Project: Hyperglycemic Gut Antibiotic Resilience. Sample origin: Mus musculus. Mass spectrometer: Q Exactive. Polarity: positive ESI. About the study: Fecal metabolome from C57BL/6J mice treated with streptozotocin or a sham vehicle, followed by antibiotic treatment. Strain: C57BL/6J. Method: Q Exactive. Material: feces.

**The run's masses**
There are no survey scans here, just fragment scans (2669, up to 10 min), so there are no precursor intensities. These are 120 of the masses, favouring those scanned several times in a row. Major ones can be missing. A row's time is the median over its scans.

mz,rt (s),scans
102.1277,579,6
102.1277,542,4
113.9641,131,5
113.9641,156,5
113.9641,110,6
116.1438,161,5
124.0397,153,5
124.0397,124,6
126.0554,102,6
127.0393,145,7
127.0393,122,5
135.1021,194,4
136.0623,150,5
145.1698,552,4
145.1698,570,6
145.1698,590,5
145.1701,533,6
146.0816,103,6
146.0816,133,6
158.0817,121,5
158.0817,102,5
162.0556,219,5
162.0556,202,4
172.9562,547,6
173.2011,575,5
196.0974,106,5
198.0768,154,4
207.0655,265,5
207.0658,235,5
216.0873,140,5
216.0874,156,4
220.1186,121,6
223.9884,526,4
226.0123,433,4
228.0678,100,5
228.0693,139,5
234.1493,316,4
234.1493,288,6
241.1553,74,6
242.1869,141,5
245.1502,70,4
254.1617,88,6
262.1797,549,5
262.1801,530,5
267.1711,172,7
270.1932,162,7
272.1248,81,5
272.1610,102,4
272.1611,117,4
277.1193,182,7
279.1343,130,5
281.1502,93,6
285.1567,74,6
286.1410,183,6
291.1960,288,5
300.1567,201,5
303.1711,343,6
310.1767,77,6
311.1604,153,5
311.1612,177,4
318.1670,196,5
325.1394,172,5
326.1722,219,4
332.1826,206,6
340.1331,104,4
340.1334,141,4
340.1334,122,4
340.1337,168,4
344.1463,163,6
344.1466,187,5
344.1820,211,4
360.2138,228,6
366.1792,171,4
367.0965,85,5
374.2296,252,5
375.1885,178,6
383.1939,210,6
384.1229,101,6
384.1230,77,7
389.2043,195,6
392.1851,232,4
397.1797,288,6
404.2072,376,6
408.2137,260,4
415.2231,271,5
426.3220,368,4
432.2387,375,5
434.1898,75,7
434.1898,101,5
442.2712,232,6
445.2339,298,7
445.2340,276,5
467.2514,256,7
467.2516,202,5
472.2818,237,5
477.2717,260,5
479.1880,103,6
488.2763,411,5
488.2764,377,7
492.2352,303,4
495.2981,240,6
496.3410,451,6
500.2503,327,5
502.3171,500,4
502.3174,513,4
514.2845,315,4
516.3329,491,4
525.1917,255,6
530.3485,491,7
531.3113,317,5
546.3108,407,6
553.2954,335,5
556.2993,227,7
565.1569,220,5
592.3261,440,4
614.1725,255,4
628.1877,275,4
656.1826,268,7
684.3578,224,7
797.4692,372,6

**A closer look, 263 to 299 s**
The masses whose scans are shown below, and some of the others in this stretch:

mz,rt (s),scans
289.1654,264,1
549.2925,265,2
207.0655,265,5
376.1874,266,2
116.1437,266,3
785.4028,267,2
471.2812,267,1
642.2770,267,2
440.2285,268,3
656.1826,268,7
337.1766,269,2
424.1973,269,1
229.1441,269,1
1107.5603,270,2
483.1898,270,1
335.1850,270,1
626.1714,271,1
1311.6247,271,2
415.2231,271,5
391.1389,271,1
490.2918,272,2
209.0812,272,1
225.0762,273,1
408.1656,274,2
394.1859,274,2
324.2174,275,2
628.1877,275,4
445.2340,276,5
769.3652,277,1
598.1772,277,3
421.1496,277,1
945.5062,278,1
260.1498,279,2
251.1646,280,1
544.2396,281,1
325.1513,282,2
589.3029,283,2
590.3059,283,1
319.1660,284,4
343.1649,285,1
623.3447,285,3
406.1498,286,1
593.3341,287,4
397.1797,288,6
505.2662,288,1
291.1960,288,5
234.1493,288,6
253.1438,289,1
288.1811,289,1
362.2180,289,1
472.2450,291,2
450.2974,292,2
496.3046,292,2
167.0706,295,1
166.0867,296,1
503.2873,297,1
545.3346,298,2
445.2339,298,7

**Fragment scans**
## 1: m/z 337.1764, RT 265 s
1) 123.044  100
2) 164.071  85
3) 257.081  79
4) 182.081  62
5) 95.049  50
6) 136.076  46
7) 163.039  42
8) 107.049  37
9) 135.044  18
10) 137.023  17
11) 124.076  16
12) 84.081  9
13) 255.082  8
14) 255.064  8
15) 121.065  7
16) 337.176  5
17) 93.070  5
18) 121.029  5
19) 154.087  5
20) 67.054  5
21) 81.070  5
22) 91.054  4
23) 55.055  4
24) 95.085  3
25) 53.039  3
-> Best ion formula, uncertain: C17H25N2O5+. This ion alone may not settle the call. Confidence 0.66.
Peak assignments:
m/z 67.054 C5H7+
m/z 81.070 C6H9+
m/z 84.081 C5H10N+
m/z 91.054 C7H7+
m/z 93.070 C7H9+
m/z 95.049 C6H7O+
m/z 107.049 C7H7O+
m/z 121.029 C7H5O2+
m/z 121.065 C8H9O+
m/z 123.044 C7H7O2+
m/z 124.076 C7H10NO+
m/z 135.044 C8H7O2+
m/z 136.076 C8H10NO+
m/z 137.023 C7H5O3+
m/z 154.087 C8H12NO2+
m/z 163.039 C9H7O3+
m/z 164.071 C9H10NO2+
m/z 182.081 C9H12NO3+
m/z 337.176 precursor

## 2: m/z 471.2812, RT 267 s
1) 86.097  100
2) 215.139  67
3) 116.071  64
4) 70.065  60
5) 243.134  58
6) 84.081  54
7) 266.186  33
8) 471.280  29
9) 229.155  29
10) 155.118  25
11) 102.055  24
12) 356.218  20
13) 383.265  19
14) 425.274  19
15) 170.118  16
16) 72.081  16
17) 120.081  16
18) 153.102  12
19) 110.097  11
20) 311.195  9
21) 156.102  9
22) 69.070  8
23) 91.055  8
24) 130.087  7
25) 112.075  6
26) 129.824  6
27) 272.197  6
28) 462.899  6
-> C22H39N4O7+; most likely C22H38N4O7 as [M+H]+. No structure assigned. Confidence 0.95.
Peak assignments:
m/z 69.070 C5H9+
m/z 70.065 C4H8N+
m/z 72.081 C4H10N+
m/z 84.081 C5H10N+
m/z 86.097 C5H12N+
m/z 91.055 C7H7+
m/z 102.055 C4H8NO2+
m/z 110.097 C7H12N+
m/z 112.075 C6H10NO+
m/z 116.071 C5H10NO2+
m/z 120.081 C8H10N+
m/z 130.087 C6H12NO2+
m/z 153.102 C8H13N2O+
m/z 155.118 C8H15N2O+
m/z 156.102 C8H14NO2+
m/z 170.118 C9H16NO2+
m/z 215.139 C10H19N2O3+
m/z 229.155 C11H21N2O3+
m/z 243.134 C11H19N2O4+
m/z 266.186 C14H24N3O2+
m/z 272.197 C13H26N3O3+
m/z 356.218 C17H30N3O5+
m/z 383.265 C19H35N4O4+ loss of C3H4O3
m/z 471.280 precursor

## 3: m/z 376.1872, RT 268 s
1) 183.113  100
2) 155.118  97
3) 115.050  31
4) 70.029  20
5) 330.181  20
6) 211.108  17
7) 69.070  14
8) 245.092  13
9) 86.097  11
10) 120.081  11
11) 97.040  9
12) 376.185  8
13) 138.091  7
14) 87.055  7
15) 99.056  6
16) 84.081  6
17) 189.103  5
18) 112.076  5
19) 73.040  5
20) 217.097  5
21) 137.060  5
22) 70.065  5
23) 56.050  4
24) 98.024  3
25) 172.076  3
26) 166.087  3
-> The ion is C19H26N3O5+. Confidence 0.99.
Peak assignments:
m/z 56.050 C3H6N+
m/z 69.070 C5H9+
m/z 70.029 C3H4NO+
m/z 70.065 C4H8N+
m/z 73.040 C2H5N2O+
m/z 84.081 C5H10N+
m/z 86.097 C5H12N+
m/z 87.055 C3H7N2O+
m/z 97.040 C4H5N2O+
m/z 99.056 C4H7N2O+
m/z 112.076 C6H10NO+
m/z 115.050 C4H7N2O2+
m/z 120.081 C8H10N+
m/z 137.060 C8H9O2+
m/z 138.091 C8H12NO+
m/z 155.118 C8H15N2O+
m/z 183.113 C9H15N2O2+
m/z 189.103 C11H13N2O+
m/z 211.108 C10H15N2O3+
m/z 217.097 C12H13N2O2+
m/z 245.092 C13H13N2O3+
m/z 330.181 C18H24N3O3+ loss of CH2O2
m/z 376.185 precursor

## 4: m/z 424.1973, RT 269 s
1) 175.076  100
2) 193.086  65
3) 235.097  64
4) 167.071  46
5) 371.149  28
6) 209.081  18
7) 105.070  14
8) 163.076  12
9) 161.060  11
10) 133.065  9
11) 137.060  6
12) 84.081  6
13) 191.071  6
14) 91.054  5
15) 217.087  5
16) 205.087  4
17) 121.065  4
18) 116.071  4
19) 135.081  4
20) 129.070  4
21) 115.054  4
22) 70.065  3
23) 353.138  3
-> C21H30NO8+; most likely C21H26O8 as [M+NH4]+. No structure assigned. Confidence 0.98.
Peak assignments:
m/z 91.054 C7H7+
m/z 105.070 C8H9+
m/z 121.065 C8H9O+
m/z 129.070 C10H9+
m/z 133.065 C9H9O+
m/z 135.081 C9H11O+
m/z 137.060 C8H9O2+
m/z 161.060 C10H9O2+
m/z 163.076 C10H11O2+
m/z 167.071 C9H11O3+
m/z 175.076 C11H11O2+
m/z 191.071 C11H11O3+
m/z 193.086 C11H13O3+
m/z 205.087 C12H13O3+
m/z 209.081 C11H13O4+
m/z 217.087 C13H13O3+
m/z 235.097 C13H15O4+
m/z 371.149 C21H23O6+ loss of 2 H2O + NH3

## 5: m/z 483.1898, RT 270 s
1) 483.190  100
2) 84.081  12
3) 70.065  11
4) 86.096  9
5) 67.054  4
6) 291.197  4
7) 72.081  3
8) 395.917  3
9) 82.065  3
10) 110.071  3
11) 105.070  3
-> Small ions: 110.071 C5H8N3+, 105.070 C8H9+, 86.096 C5H12N+, 84.081 C5H10N+, 82.065 C5H8N+, 72.081 C4H10N+, 70.065 C4H8N+, 67.054 C5H7+. Possible markers: 110.071 (histidine immonium), 86.096 (leucine or isoleucine immonium), 84.081 (lysine or pipecolate immonium). No confident formula. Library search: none.

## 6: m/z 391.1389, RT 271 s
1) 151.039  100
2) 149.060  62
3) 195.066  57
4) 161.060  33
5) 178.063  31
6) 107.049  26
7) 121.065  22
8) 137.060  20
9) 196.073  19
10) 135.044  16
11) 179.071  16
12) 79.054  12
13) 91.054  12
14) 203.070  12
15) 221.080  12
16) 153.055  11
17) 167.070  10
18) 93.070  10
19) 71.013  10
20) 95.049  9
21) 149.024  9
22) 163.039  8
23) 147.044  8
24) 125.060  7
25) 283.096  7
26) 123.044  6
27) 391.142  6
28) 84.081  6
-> The ion is C20H23O8+. Confidence 1.00.
Peak assignments:
m/z 71.013 C3H3O2+
m/z 79.054 C6H7+
m/z 91.054 C7H7+
m/z 93.070 C7H9+
m/z 95.049 C6H7O+
m/z 107.049 C7H7O+
m/z 121.065 C8H9O+
m/z 123.044 C7H7O2+
m/z 125.060 C7H9O2+
m/z 135.044 C8H7O2+
m/z 137.060 C8H9O2+
m/z 147.044 C9H7O2+
m/z 149.024 C8H5O3+
m/z 149.060 C9H9O2+
m/z 151.039 C8H7O3+
m/z 153.055 C8H9O3+
m/z 161.060 C10H9O2+
m/z 163.039 C9H7O3+
m/z 167.070 C9H11O3+
m/z 178.063 C10H10O3+•
m/z 179.071 C10H11O3+
m/z 195.066 C10H11O4+
m/z 196.073 C10H12O4+•
m/z 203.070 C12H11O3+
m/z 221.080 C12H13O4+
m/z 283.096 C17H15O4+
m/z 391.142 precursor

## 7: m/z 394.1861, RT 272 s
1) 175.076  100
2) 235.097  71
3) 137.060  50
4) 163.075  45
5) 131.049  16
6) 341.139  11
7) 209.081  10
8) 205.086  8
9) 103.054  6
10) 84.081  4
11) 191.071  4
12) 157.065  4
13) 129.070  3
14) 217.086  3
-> C20H28NO7+; most likely C20H24O7 as [M+NH4]+. No structure assigned. Confidence 0.99.
Peak assignments:
m/z 103.054 C8H7+
m/z 131.049 C9H7O+
m/z 137.060 C8H9O2+
m/z 163.075 C10H11O2+
m/z 175.076 C11H11O2+
m/z 205.086 C12H13O3+
m/z 209.081 C11H13O4+
m/z 235.097 C13H15O4+
m/z 341.139 C20H21O5+ loss of 2 H2O + NH3

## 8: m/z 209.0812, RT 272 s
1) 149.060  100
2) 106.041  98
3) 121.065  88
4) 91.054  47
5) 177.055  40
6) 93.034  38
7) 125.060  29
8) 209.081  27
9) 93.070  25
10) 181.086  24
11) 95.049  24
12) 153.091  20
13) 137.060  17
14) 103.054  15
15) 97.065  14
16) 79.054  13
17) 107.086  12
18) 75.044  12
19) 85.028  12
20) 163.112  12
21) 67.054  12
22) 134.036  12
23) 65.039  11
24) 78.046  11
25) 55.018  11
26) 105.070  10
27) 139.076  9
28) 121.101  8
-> The ion is C11H13O4+. Confidence 1.00.
Peak assignments:
m/z 55.018 C3H3O+
m/z 65.039 C5H5+
m/z 67.054 C5H7+
m/z 75.044 C3H7O2+
m/z 78.046 C6H6+•
m/z 79.054 C6H7+
m/z 85.028 C4H5O2+
m/z 91.054 C7H7+
m/z 93.034 C6H5O+
m/z 93.070 C7H9+
m/z 95.049 C6H7O+
m/z 97.065 C6H9O+
m/z 103.054 C8H7+
m/z 105.070 C8H9+
m/z 106.041 C7H6O+•
m/z 107.086 C8H11+
m/z 121.065 C8H9O+ loss of C3H4O3
m/z 121.101 C9H13+ loss of C2O4
m/z 125.060 C7H9O2+ loss of C4H4O2
m/z 134.036 C8H6O2+•
m/z 137.060 C8H9O2+ loss of C3H4O2
m/z 139.076 C8H11O2+ loss of C3H2O2
m/z 149.060 C9H9O2+ loss of C2H4O2
m/z 153.091 C9H13O2+ loss of C2O2
m/z 177.055 C10H9O3+ loss of CH4O
m/z 181.086 C10H13O3+ loss of CO
m/z 209.081 precursor

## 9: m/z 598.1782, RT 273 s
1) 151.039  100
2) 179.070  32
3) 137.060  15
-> Best ion formula, uncertain: C26H32NO15+. Confidence 0.74.
Peak assignments:
m/z 137.060 C8H9O2+
m/z 151.039 C8H7O3+
m/z 179.070 C10H11O3+

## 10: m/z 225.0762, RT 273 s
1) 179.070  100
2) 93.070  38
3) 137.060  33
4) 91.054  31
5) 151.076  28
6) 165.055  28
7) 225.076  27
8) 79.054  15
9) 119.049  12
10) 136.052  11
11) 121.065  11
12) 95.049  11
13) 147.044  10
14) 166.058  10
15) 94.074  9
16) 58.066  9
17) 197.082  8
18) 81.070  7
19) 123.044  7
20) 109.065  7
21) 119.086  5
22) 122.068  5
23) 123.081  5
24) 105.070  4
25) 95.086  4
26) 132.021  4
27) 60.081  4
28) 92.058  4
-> C11H13O5+; most likely C11H12O5 as [M+H]+. No structure assigned. Confidence 0.80.
Peak assignments:
m/z 79.054 C6H7+
m/z 81.070 C6H9+
m/z 91.054 C7H7+
m/z 93.070 C7H9+
m/z 95.049 C6H7O+
m/z 105.070 C8H9+
m/z 109.065 C7H9O+
m/z 119.049 C8H7O+
m/z 119.086 C9H11+
m/z 121.065 C8H9O+
m/z 123.044 C7H7O2+
m/z 123.081 C8H11O+
m/z 136.052 C8H8O2+•
m/z 137.060 C8H9O2+ loss of C3H4O3
m/z 147.044 C9H7O2+ loss of C2H6O3
m/z 151.076 C9H11O2+ loss of C2H2O3
m/z 165.055 C9H9O3+ loss of C2H4O2
m/z 179.070 C10H11O3+ loss of CH2O2
m/z 197.082 C10H13O4+ loss of CO
m/z 225.076 precursor

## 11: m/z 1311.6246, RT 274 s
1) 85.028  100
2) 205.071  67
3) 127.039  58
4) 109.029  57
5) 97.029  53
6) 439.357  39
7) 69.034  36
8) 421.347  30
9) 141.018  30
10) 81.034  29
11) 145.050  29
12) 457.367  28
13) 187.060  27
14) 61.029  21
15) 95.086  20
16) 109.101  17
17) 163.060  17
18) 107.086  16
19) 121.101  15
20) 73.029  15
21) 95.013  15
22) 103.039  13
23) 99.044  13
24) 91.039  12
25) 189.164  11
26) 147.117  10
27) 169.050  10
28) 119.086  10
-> The ion is C61H99O30+. Confidence 0.92.
Peak assignments:
m/z 61.029 C2H5O2+
m/z 69.034 C4H5O+
m/z 73.029 C3H5O2+
m/z 81.034 C5H5O+
m/z 85.028 C4H5O2+
m/z 91.039 C3H7O3+
m/z 95.013 C5H3O2+
m/z 95.086 C7H11+
m/z 97.029 C5H5O2+
m/z 99.044 C5H7O2+
m/z 103.039 C4H7O3+
m/z 107.086 C8H11+
m/z 109.029 C6H5O2+
m/z 109.101 C8H13+
m/z 119.086 C9H11+
m/z 121.101 C9H13+
m/z 127.039 C6H7O3+
m/z 141.018 C6H5O4+
m/z 145.050 C6H9O4+
m/z 147.117 C11H15+
m/z 163.060 C6H11O5+
m/z 169.050 C8H9O4+
m/z 187.060 C8H11O5+
m/z 189.164 C14H21+
m/z 205.071 C8H13O6+
m/z 421.347 C30H45O+
m/z 439.357 C30H47O2+
m/z 457.367 C30H49O3+

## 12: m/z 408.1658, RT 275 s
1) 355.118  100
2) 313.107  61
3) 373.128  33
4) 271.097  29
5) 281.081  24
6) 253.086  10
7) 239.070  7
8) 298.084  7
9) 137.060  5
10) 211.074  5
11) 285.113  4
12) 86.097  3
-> C20H26NO8+; most likely C20H22O8 as [M+NH4]+. No structure assigned. Confidence 0.98.
Candidates for C20H22O8 [M+NH4]+, with the chance of each:
COc1cc(CCC(=O)O)cc(-c2cc(CCC(=O)O)cc(OC)c2O)c1O, p=0.19
other, p=0.81
Peak assignments:
m/z 137.060 C8H9O2+
m/z 271.097 C16H15O4+
m/z 281.081 C17H13O4+
m/z 313.107 C18H17O5+
m/z 355.118 C20H19O6+ loss of 2 H2O + NH3
m/z 373.128 C20H21O7+ loss of H2O + NH3

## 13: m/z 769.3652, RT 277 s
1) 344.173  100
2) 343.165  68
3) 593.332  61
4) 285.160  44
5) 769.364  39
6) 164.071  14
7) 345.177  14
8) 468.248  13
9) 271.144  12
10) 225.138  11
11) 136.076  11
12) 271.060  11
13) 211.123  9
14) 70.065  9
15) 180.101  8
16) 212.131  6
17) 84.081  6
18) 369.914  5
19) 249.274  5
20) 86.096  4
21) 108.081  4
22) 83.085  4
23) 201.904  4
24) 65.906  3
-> Mass differences fit C6H8O6 to 593.332. Small ions: 136.076 C8H10NO+, 84.081 C5H10N+, 70.065 C4H8N+. No confident formula. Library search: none.

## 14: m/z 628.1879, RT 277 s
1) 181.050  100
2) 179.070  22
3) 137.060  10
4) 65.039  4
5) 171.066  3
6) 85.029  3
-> The ion is C27H34NO16+. Confidence 0.97.
Peak assignments:
m/z 137.060 C8H9O2+
m/z 179.070 C10H11O3+
m/z 181.050 C9H9O4+

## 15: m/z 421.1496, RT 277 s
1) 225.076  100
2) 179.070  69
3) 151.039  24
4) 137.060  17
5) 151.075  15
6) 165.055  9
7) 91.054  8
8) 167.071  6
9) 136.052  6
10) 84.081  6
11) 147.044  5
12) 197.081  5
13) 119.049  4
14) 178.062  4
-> The ion is C21H25O9+. Confidence 0.99.
Peak assignments:
m/z 91.054 C7H7+
m/z 119.049 C8H7O+
m/z 137.060 C8H9O2+
m/z 147.044 C9H7O2+
m/z 151.039 C8H7O3+
m/z 151.075 C9H11O2+
m/z 165.055 C9H9O3+
m/z 167.071 C9H11O3+
m/z 179.070 C10H11O3+
m/z 197.081 C10H13O4+
m/z 225.076 C11H13O5+

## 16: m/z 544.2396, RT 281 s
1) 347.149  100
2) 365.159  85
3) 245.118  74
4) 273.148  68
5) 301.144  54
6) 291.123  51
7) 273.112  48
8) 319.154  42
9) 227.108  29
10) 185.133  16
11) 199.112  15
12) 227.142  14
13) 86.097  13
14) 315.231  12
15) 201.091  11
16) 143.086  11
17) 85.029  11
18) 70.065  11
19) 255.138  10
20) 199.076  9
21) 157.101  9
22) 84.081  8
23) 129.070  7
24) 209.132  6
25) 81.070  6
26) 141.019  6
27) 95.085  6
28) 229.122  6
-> C25H38NO12+; most likely C25H34O12 as [M+NH4]+. No structure assigned. Confidence 0.97.
Candidates for C25H34O12 [M+NH4]+, with the chance of each:
C=C1CC23CC1(OC1OC(CO)C(O)C(O)C1O)CCC2C12CC(O)C(O)C(C)(C(=O)O1)C2C3C(=O)O, p=0.10
Phaseolus epsilon, C=C1CC23CC1(O)CCC2C12CC(OC4OC(CO)C(O)C(O)C4O)C(O)C(C)(C(=O)O1)C2C3C(=O)O, p=0.04
other, p=0.86
Peak assignments:
m/z 81.070 C6H9+
m/z 85.029 C4H5O2+
m/z 95.085 C7H11+
m/z 129.070 C10H9+
m/z 141.019 C6H5O4+
m/z 143.086 C11H11+
m/z 157.101 C12H13+
m/z 185.133 C14H17+
m/z 199.076 C13H11O2+
m/z 199.112 C14H15O+
m/z 201.091 C13H13O2+
m/z 209.132 C16H17+
m/z 227.108 C15H15O2+
m/z 227.142 C16H19O+
m/z 229.122 C15H17O2+
m/z 245.118 C15H17O3+
m/z 255.138 C17H19O2+
m/z 273.112 C16H17O4+
m/z 273.148 C17H21O3+
m/z 291.123 C16H19O5+
m/z 301.144 C18H21O4+
m/z 315.231 C21H31O2+
m/z 319.154 C18H23O5+
m/z 347.149 C19H23O6+
m/z 365.159 C19H25O7+

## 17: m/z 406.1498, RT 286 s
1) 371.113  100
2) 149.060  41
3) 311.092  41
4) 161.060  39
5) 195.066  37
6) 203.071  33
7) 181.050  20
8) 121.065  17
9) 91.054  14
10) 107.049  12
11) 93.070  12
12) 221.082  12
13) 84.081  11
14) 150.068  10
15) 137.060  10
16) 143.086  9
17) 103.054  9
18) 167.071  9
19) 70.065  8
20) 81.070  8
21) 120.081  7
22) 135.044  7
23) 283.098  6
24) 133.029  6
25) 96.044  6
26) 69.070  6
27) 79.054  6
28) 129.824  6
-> C20H24NO8+; most likely C20H20O8 as [M+NH4]+. No structure assigned. Confidence 0.94.
Peak assignments:
m/z 69.070 C5H9+
m/z 79.054 C6H7+
m/z 81.070 C6H9+
m/z 91.054 C7H7+
m/z 93.070 C7H9+
m/z 103.054 C8H7+
m/z 107.049 C7H7O+
m/z 121.065 C8H9O+
m/z 133.029 C8H5O2+
m/z 135.044 C8H7O2+
m/z 137.060 C8H9O2+
m/z 143.086 C11H11+
m/z 149.060 C9H9O2+
m/z 150.068 C9H10O2+•
m/z 161.060 C10H9O2+
m/z 167.071 C9H11O3+
m/z 181.050 C9H9O4+
m/z 195.066 C10H11O4+
m/z 203.071 C12H11O3+
m/z 221.082 C12H13O4+
m/z 283.098 C17H15O4+
m/z 311.092 C18H15O5+
m/z 371.113 C20H19O7+ loss of H2O + NH3

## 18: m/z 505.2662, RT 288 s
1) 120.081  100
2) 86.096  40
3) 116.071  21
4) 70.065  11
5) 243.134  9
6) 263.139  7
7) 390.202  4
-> C25H37N4O7+; most likely C25H36N4O7 as [M+H]+. No structure assigned. Confidence 0.99. Class: Carboxylic acids and derivatives.
Peak assignments:
m/z 70.065 C4H8N+
m/z 86.096 C5H12N+
m/z 116.071 C5H10NO2+
m/z 120.081 C8H10N+
m/z 243.134 C11H19N2O4+
m/z 263.139 C14H19N2O3+

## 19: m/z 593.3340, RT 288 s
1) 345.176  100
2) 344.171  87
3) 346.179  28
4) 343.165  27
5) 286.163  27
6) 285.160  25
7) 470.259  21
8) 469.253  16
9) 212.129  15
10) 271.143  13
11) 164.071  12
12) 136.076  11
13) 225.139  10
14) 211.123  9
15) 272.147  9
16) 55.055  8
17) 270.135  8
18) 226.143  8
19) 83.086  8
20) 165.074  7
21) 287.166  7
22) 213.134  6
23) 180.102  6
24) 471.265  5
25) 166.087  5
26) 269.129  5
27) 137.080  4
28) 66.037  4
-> C33H45N4O6+; most likely C33H44N4O6 as [M+H]+. No structure assigned. Confidence 0.91. Class: Tetrapyrroles and derivatives.
Candidates for C33H44N4O6 [M+H]+, with the chance of each:
CCC1=C(C)C(=O)NC1CC1=NC(=Cc2[nH]c(CC3NC(=O)C(CC)C3C)c(C)c2CCC(=O)O)C(CCC(=O)O)=C1C (in silico), p=0.13
other, p=0.87
Peak assignments:
m/z 55.055 C4H7+
m/z 83.086 C6H11+
m/z 136.076 C8H10NO+
m/z 164.071 C9H10NO2+
m/z 166.087 C9H12NO2+
m/z 180.102 C10H14NO2+
m/z 211.123 C14H15N2+
m/z 212.129 C11H18NO3+
m/z 225.139 C15H17N2+
m/z 269.129 C16H17N2O2+
m/z 270.135 C13H20NO5+
m/z 271.143 C13H21NO5+•
m/z 285.160 C17H21N2O2+
m/z 286.163 C12H22N4O4+•
m/z 343.165 C19H23N2O4+
m/z 345.176 C14H25N4O6+

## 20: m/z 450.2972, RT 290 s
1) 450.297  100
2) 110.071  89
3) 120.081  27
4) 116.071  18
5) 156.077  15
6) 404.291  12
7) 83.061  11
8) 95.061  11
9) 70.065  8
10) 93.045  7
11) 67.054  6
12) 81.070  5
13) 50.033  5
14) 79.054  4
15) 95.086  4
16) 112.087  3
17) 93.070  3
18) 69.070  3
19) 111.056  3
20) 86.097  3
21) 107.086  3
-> C24H40N3O5+; most likely C24H39N3O5 as [M+H]+. No structure assigned. Confidence 0.75. Class: Carboxylic acids and derivatives.
Peak assignments:
m/z 67.054 C5H7+
m/z 70.065 C4H8N+
m/z 79.054 C6H7+
m/z 81.070 C6H9+
m/z 83.061 C4H7N2+
m/z 93.045 C5H5N2+
m/z 95.061 C5H7N2+
m/z 95.086 C7H11+
m/z 110.071 C5H8N3+
m/z 116.071 C5H10NO2+
m/z 120.081 C8H10N+
m/z 156.077 C6H10N3O2+
m/z 404.291 C23H38N3O3+ loss of CH2O2
m/z 450.297 precursor

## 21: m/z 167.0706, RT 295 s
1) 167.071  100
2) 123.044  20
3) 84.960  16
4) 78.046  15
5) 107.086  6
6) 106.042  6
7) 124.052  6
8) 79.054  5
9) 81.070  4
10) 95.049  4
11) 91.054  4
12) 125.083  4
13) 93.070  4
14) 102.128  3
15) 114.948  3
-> The ion is C9H11O3+. Confidence 1.00.
Peak assignments:
m/z 78.046 C6H6+•
m/z 79.054 C6H7+ loss of C3H4O3
m/z 81.070 C6H9+ loss of C3H2O3
m/z 91.054 C7H7+ loss of C2H4O3
m/z 93.070 C7H9+ loss of C2H2O3
m/z 95.049 C6H7O+ loss of C3H4O2
m/z 106.042 C7H6O+•
m/z 123.044 C7H7O2+ loss of C2H4O
m/z 124.052 C7H8O2+•
m/z 167.071 precursor

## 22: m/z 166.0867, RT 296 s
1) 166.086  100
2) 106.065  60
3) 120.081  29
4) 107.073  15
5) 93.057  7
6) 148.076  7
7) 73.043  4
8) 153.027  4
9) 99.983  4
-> The ion is C9H12NO2+. Possibly formed in the source. Confidence 1.00.
Peak assignments:
m/z 93.057 C6H7N+•
m/z 106.065 C7H8N+ loss of C2H4O2
m/z 107.073 C7H9N+•
m/z 120.081 C8H10N+ loss of CH2O2
m/z 148.076 C9H10NO+ loss of H2O
m/z 166.086 precursor

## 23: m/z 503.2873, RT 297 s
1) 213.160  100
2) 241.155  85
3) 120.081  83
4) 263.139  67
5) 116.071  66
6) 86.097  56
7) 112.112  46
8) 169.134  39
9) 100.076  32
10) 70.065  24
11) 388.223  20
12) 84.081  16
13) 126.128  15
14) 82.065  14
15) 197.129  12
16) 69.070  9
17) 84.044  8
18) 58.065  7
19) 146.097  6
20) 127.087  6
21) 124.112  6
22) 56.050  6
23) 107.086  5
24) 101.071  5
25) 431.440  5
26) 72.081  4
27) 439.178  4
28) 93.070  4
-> The ion is C26H39N4O6+. Confidence 0.96.
Peak assignments:
m/z 56.050 C3H6N+
m/z 58.065 C3H8N+
m/z 69.070 C5H9+
m/z 70.065 C4H8N+
m/z 72.081 C4H10N+
m/z 82.065 C5H8N+
m/z 84.044 C4H6NO+
m/z 84.081 C5H10N+
m/z 86.097 C5H12N+
m/z 100.076 C5H10NO+
m/z 101.071 C4H9N2O+
m/z 107.086 C8H11+
m/z 112.112 C7H14N+
m/z 116.071 C5H10NO2+
m/z 120.081 C8H10N+
m/z 124.112 C8H14N+
m/z 126.128 C8H16N+
m/z 127.087 C6H11N2O+
m/z 146.097 C10H12N+
m/z 169.134 C9H17N2O+
m/z 197.129 C10H17N2O2+
m/z 213.160 C11H21N2O2+
m/z 241.155 C12H21N2O3+
m/z 263.139 C14H19N2O3+
m/z 388.223 C21H30N3O4+

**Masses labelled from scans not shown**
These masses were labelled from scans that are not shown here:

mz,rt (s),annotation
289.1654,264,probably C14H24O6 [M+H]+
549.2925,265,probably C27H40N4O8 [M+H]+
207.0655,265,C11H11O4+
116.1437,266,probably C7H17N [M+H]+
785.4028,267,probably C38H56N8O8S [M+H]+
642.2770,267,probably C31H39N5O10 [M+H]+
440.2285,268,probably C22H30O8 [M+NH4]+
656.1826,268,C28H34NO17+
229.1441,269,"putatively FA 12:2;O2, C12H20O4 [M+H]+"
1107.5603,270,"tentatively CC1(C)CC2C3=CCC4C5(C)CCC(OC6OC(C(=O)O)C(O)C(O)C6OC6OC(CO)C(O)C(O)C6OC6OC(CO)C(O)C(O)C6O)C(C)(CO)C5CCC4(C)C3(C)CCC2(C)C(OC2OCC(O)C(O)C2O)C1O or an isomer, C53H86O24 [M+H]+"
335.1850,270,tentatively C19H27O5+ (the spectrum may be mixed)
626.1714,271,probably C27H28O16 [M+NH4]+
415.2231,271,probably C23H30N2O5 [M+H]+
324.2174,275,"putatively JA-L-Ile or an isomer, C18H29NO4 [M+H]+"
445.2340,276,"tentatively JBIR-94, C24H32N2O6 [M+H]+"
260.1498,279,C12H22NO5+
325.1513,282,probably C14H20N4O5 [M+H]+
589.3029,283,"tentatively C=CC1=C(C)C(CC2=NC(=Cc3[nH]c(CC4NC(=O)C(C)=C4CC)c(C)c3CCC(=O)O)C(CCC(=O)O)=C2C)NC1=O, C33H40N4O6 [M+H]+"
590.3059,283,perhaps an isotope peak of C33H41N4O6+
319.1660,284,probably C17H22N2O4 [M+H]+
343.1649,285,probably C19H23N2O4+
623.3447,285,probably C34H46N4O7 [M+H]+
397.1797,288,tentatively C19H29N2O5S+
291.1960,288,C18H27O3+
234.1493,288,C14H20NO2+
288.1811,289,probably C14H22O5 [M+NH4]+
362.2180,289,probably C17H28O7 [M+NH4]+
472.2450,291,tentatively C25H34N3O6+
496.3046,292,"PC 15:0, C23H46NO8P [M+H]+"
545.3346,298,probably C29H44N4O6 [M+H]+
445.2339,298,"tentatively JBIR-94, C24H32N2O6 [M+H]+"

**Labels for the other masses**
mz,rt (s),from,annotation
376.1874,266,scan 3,C19H26N3O5+
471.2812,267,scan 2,probably C22H38N4O7 [M+H]+
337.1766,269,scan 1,tentatively C17H25N2O5+
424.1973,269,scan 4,probably C21H26O8 [M+NH4]+
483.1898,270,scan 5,not assigned
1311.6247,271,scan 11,C61H99O30+
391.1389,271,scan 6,C20H23O8+
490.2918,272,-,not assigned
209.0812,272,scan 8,C11H13O4+
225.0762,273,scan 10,probably C11H12O5 [M+H]+
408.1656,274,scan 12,probably C20H22O8 [M+NH4]+
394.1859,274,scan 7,probably C20H24O7 [M+NH4]+
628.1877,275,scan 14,C27H34NO16+
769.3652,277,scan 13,not assigned
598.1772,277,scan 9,tentatively C26H32NO15+
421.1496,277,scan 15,C21H25O9+
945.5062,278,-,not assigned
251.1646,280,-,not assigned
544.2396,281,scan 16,probably C25H34O12 [M+NH4]+
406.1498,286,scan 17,probably C20H20O8 [M+NH4]+
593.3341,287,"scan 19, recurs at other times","probably C33H44N4O6 [M+H]+ (perhaps background, or a peak's tail)"
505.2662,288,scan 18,probably C25H36N4O7 [M+H]+
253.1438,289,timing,probably [M+H-H2O]+ of the molecule that gives 288.1811 (C14H22O5)
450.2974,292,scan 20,probably C24H39N3O5 [M+H]+
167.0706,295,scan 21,C9H11O3+
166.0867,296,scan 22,C9H12NO2+
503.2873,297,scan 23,C26H39N4O6+

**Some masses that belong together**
- At 289 s, 2 masses probably come from one molecule, C14H22O5: 288.1811 [M+NH4]+ and 253.1438 [M+H-H2O]+.